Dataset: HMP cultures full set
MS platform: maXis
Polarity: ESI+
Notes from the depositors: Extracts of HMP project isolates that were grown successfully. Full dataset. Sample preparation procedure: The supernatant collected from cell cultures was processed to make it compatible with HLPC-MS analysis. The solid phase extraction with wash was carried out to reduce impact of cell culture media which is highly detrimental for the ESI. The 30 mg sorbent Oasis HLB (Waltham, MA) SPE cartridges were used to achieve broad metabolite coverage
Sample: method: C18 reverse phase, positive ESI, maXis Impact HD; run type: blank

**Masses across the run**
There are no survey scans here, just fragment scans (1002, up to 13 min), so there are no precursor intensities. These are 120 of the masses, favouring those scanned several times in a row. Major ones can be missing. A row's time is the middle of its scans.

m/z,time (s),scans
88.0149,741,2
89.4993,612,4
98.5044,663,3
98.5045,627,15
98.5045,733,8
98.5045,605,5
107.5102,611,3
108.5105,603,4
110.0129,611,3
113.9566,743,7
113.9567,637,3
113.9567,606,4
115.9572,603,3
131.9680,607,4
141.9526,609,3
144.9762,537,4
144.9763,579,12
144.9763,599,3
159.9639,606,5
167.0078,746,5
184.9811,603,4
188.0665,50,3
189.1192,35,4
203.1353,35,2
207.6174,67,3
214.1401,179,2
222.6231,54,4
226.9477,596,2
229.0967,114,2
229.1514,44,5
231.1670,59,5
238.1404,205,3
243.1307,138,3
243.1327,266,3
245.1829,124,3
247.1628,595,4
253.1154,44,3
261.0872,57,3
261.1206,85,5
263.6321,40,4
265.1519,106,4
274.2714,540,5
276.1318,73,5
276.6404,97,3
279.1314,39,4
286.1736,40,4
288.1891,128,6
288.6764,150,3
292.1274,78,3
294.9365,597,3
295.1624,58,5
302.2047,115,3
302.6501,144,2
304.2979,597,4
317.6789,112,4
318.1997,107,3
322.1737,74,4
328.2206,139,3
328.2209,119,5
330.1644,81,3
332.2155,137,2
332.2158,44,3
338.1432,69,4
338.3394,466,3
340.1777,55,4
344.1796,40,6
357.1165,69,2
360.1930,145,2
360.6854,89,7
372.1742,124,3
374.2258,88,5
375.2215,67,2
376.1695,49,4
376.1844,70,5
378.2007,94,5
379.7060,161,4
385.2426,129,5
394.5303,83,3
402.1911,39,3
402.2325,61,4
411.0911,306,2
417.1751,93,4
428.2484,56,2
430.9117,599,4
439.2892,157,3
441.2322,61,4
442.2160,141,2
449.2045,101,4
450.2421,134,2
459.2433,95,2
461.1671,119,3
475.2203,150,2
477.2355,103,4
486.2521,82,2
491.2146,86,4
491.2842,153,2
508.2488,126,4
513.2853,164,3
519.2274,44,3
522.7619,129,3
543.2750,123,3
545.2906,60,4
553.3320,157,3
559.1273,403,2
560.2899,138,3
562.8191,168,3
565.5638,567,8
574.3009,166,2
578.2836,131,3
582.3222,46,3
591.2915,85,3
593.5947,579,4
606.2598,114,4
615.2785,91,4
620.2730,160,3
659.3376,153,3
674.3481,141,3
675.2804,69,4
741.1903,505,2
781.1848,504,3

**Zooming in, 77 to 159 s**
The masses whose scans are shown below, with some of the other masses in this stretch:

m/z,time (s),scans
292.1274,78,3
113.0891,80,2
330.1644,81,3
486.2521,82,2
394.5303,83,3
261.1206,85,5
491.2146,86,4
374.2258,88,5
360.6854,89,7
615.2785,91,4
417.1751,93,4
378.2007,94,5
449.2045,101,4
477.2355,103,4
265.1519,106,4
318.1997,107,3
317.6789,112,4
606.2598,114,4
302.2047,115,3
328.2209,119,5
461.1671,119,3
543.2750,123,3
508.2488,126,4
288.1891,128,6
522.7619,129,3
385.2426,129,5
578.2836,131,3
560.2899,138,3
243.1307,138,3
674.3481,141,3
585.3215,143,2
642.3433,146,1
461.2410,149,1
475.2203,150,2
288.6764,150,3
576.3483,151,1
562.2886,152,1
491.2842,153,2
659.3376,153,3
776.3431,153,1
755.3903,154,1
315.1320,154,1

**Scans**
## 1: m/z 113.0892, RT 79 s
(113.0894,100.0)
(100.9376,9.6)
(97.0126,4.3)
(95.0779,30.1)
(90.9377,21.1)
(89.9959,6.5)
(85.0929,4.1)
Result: Neutral losses: H2O to 95.0779, CO to 85.0929.

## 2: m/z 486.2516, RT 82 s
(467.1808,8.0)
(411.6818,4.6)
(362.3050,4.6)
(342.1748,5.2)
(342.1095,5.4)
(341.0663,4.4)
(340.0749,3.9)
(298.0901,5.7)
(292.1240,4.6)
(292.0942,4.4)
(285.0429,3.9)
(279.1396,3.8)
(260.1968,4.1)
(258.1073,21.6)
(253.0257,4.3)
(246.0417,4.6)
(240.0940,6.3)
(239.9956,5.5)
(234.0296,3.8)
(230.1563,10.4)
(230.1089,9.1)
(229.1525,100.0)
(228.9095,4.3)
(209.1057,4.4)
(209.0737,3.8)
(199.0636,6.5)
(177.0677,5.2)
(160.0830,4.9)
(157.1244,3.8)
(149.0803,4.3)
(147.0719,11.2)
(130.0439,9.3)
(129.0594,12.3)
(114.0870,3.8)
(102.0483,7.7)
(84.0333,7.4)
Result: Likely formula C21H35N5O8 ([M+H]+, ion C21H36N5O8+). This scan alone may not settle the call.
Annotated peaks:
- 149.0803 C6H13O4+
- 209.1057 C14H13N2+
- 240.0940 C5H14N5O6+
- 258.1073 C10H16N3O5+
- 260.1968 C12H26N3O3+
- 292.1240 C9H18N5O6+
- 298.0901 C13H16NO7+
- 342.1748 C14H24N5O5+

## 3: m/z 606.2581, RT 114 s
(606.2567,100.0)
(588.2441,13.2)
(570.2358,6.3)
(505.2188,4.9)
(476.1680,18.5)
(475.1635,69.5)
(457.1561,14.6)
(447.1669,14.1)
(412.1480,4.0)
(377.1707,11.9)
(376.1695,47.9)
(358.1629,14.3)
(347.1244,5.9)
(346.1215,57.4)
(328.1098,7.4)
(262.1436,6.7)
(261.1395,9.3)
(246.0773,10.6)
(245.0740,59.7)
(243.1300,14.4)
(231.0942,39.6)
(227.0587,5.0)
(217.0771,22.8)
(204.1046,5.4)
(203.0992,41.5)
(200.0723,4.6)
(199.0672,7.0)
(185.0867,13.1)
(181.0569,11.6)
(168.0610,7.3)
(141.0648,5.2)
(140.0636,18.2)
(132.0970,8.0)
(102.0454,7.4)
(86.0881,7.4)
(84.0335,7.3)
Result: Likely formula C24H39N5O13 ([M+H]+, ion C24H40N5O13+).
Candidates for C24H39N5O13 [M+H]+, with the chance of each:
- CCC(C)C(NC(=O)C(CCC(=O)O)NC(=O)C(CC(=O)O)NC(=O)C(CCC(=O)O)NC(=O)C(N)C(C)O)C(=O)O (in silico) 0.06
- CC(C)CC(NC(=O)C(CCC(=O)O)NC(=O)C(CC(=O)O)NC(=O)C(CCC(=O)O)NC(=O)C(N)C(C)O)C(=O)O (in silico) 0.04
- other 0.90
Annotated peaks:
- 102.0454 C8H6+•
- 168.0610 C3H10N3O5+
- 231.0942 C4H15N4O7+
- 243.1300 C6H19N4O6+
- 261.1395 C18H17N2+
- 262.1436 C15H20NO3+
- 328.1098 C8H18N5O9+
- 358.1629 C17H26O8+•
- 376.1695 C15H26N3O8+
- 475.1635 C18H27N4O11+
- 570.2358 C24H36N5O11+ (2 H2O lost)
- 606.2567 C24H40N5O13+ (precursor)

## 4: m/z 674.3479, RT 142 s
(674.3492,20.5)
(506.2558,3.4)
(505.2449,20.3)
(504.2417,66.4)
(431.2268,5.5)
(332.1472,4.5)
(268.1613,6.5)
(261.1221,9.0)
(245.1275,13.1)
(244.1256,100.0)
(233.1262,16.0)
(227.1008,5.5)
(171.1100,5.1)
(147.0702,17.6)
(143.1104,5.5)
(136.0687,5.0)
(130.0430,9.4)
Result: Likely formula C32H47N7O9 ([M+H]+, ion C32H48N7O9+).
Candidates for C32H47N7O9 [M+H]+, with the chance of each:
- CC(N)C(=O)NC(C(=O)N1CCCC1C(=O)NC(Cc1ccc(O)cc1)C(=O)N1CCCC1C(=O)NC(CCC(N)=O)C(=O)O)C(C)C 0.51
- other 0.49
Annotated peaks:
- 244.1256 C5H18N5O6+
- 261.1221 C14H17N2O3+
- 268.1613 C8H22N5O5+
- 674.3492 C32H48N7O9+ (precursor)

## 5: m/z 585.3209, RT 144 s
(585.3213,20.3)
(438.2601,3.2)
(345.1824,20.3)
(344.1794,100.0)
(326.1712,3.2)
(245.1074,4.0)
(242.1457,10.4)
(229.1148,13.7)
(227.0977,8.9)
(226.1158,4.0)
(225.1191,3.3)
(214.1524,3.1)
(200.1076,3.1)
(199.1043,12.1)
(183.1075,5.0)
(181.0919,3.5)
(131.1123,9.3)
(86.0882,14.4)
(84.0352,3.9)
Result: Likely formula C26H44N6O9 ([M+H]+, ion C26H45N6O9+).
Annotated peaks:
- 183.1075 C4H15N4O4+
- 199.1043 C4H15N4O5+
- 227.0977 C5H15N4O6+
- 229.1148 C5H17N4O6+
- 242.1457 C6H20N5O5+
- 344.1794 C15H26N3O6+
- 585.3213 C26H45N6O9+ (precursor)

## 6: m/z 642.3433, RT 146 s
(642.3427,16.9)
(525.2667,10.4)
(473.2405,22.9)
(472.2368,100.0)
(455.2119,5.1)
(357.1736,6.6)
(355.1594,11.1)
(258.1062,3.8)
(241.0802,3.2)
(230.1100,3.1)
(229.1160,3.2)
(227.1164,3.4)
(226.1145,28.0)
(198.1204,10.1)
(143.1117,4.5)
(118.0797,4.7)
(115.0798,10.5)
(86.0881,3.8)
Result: Likely formula C28H47N7O10 ([M+H]+, ion C28H48N7O10+).
Annotated peaks:
- 226.1145 C5H16N5O5+
- 642.3427 C28H48N7O10+ (precursor)

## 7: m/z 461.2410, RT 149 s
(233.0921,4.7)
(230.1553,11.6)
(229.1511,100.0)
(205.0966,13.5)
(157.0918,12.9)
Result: The ion is C20H37N4O6S+. This scan alone may not settle the call.

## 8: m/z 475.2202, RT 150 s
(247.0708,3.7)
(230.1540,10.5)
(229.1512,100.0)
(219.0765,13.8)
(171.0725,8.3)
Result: The ion is C20H35N4O7S+.

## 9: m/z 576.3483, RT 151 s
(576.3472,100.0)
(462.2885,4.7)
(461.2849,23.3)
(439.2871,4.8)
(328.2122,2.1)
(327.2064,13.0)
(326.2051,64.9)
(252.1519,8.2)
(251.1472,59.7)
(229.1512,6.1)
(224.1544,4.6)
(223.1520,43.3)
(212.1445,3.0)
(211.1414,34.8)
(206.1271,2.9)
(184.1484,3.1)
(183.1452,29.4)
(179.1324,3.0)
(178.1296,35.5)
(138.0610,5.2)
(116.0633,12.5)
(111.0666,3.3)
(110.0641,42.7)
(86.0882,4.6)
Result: Likely formula C28H45N7O6 ([M+H]+, ion C28H46N7O6+). Class: Polypeptides.
Candidates for C28H45N7O6 [M+H]+, with the chance of each:
- CC(C)CC(NC(=O)C1CCCN1C(=O)C(CC(C)C)NC(=O)C(N)Cc1cnc[nH]1)C(=O)N1CCCC1C(=O)O 0.13
- CCC(C)C(NC(=O)C1CCCN1C(=O)C(NC(=O)C(N)Cc1cnc[nH]1)C(C)CC)C(=O)N1CCCC1C(=O)O (in silico) 0.04
- CCC(C)C(NC(=O)C(N)Cc1cnc[nH]1)C(=O)N1CCCC1C(=O)NC(CC(C)C)C(=O)N1CCCC1C(=O)O (in silico) 0.03
- other 0.80
Annotated peaks:
- 178.1296 C5H16N5O2+
- 206.1271 C11H16N3O+
- 211.1414 C9H17N5O+•
- 439.2871 C22H39N4O5+
- 576.3472 C28H46N7O6+ (precursor)

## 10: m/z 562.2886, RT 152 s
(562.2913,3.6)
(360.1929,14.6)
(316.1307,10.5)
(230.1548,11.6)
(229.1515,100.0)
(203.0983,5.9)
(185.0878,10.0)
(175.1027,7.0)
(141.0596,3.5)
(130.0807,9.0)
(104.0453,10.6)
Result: Likely formula C24H43N5O8S ([M+H]+, ion C24H44N5O8S+).
Annotated peaks:
- 316.1307 C13H22N3O4S+
- 562.2913 C24H44N5O8S+ (precursor)

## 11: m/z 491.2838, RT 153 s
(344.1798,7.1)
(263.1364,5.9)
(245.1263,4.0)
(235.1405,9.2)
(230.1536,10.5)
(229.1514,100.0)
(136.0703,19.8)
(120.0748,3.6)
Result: Likely formula C25H38N4O6 ([M+H]+, ion C25H39N4O6+). Some main peaks are unassigned, so the spectrum may be mixed.

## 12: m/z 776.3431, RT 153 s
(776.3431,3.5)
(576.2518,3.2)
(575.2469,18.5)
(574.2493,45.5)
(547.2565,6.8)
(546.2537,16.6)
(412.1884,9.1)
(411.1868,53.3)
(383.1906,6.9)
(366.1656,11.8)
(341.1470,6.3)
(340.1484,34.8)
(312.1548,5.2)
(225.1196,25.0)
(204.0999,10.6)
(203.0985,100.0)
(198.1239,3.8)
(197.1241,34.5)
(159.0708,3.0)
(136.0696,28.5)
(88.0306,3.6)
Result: Likely formula C35H49N7O13 ([M+H]+, ion C35H50N7O13+). Class: Polypeptides.
Annotated peaks:
- 197.1241 C5H17N4O4+
- 225.1196 C6H17N4O5+
- 776.3431 C35H50N7O13+ (precursor)

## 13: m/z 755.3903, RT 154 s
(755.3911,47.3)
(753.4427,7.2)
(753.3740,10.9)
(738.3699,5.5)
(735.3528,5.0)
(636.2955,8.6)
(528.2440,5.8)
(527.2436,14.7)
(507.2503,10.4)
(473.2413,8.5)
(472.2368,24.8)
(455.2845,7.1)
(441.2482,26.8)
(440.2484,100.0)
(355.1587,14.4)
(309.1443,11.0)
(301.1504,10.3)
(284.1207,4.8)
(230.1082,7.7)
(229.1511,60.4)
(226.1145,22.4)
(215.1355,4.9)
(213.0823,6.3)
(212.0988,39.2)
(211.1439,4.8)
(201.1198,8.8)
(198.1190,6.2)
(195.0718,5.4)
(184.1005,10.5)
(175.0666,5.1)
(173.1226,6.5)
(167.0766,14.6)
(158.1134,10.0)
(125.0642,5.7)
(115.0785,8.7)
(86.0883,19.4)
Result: Likely formula C33H54N8O12 ([M+H]+, ion C33H55N8O12+). This scan alone may not settle the call.
Annotated peaks:
- 211.1439 C11H19N2O2+
- 226.1145 C5H16N5O5+
- 738.3699 C33H52N7O12+ (NH3 lost)
- 755.3911 C33H55N8O12+ (precursor)

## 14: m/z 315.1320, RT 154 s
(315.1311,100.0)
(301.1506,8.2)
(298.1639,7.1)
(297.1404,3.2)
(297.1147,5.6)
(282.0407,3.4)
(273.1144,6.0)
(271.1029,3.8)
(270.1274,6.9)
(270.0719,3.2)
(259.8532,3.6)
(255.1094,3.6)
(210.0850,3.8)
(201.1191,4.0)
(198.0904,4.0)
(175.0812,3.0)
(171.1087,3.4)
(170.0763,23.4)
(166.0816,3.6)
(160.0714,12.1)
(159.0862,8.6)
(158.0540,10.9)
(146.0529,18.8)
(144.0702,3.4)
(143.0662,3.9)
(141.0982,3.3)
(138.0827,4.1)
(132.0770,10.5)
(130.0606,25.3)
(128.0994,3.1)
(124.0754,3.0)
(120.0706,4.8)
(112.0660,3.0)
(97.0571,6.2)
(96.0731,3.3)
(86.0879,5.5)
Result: Neutral losses: C2H7N to 270.0719, C2H4O2 to 255.1094.

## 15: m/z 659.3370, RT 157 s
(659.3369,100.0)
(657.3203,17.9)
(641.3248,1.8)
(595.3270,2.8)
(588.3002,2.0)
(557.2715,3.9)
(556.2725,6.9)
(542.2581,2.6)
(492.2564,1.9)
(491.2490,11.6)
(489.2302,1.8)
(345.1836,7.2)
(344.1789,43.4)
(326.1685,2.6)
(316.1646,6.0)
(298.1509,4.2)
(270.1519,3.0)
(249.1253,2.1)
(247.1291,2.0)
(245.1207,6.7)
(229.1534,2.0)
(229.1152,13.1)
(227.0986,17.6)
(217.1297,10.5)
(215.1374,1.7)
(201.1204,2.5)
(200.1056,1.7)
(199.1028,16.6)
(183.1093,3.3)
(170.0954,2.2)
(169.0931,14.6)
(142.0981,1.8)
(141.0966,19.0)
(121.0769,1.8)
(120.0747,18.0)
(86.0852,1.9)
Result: Likely formula C32H46N6O9 ([M+H]+, ion C32H47N6O9+).
Candidates for C32H46N6O9 [M+H]+, with the chance of each:
- CC(N)C(=O)N1CCCC1C(=O)NC(Cc1ccccc1)C(=O)N1CCCC1C(=O)NC(CCC(=O)O)C(=O)NC(C(=O)O)C(C)C (in silico) 0.13
- other 0.87
Annotated peaks:
- 183.1093 C4H15N4O4+
- 199.1028 C4H15N4O5+
- 217.1297 C8H17N4O3+
- 227.0986 C5H15N4O6+
- 229.1152 C5H17N4O6+
- 229.1534 C11H21N2O3+
- 316.1646 C17H22N3O3+
- 542.2581 C27H36N5O7+
- 556.2725 C28H38N5O7+
- 588.3002 C29H42N5O8+ (C3H5NO lost)
- 641.3248 C32H45N6O8+ (H2O lost)
- 659.3369 C32H47N6O9+ (precursor)

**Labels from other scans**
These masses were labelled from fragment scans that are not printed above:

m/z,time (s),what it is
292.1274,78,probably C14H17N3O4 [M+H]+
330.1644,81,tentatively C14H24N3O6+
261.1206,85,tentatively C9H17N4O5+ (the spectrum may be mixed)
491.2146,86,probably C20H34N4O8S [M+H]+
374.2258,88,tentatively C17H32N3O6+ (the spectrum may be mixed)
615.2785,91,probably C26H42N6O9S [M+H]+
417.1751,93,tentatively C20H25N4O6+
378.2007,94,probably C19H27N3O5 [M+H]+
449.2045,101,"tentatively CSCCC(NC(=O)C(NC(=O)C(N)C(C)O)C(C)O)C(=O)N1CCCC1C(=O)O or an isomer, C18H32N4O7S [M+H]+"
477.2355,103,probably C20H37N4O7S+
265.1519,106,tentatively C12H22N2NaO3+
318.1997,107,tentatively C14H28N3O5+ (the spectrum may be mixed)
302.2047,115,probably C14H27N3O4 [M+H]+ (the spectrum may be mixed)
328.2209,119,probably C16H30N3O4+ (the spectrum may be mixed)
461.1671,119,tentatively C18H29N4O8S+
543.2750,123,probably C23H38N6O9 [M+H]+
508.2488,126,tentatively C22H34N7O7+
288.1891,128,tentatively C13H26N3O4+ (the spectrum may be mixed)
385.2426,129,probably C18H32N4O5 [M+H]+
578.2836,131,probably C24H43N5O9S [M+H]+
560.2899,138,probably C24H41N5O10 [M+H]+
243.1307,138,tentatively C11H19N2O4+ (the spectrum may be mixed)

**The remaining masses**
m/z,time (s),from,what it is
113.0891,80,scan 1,no label
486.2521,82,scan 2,probably C21H35N5O8 [M+H]+
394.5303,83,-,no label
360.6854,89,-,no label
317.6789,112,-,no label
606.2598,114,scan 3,probably C24H39N5O13 [M+H]+
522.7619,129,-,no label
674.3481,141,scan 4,probably C32H47N7O9 [M+H]+
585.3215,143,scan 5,probably C26H44N6O9 [M+H]+
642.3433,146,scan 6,probably C28H47N7O10 [M+H]+
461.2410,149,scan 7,probably C20H37N4O6S+
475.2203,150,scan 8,probably C20H35N4O7S+
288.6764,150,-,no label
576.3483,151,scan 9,probably C28H45N7O6 [M+H]+
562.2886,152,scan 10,probably C24H43N5O8S [M+H]+
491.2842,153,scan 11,probably C25H38N4O6 [M+H]+ (the spectrum may be mixed)
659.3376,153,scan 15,probably C32H46N6O9 [M+H]+
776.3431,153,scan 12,probably C35H49N7O13 [M+H]+
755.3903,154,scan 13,probably C33H54N8O12 [M+H]+
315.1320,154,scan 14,no label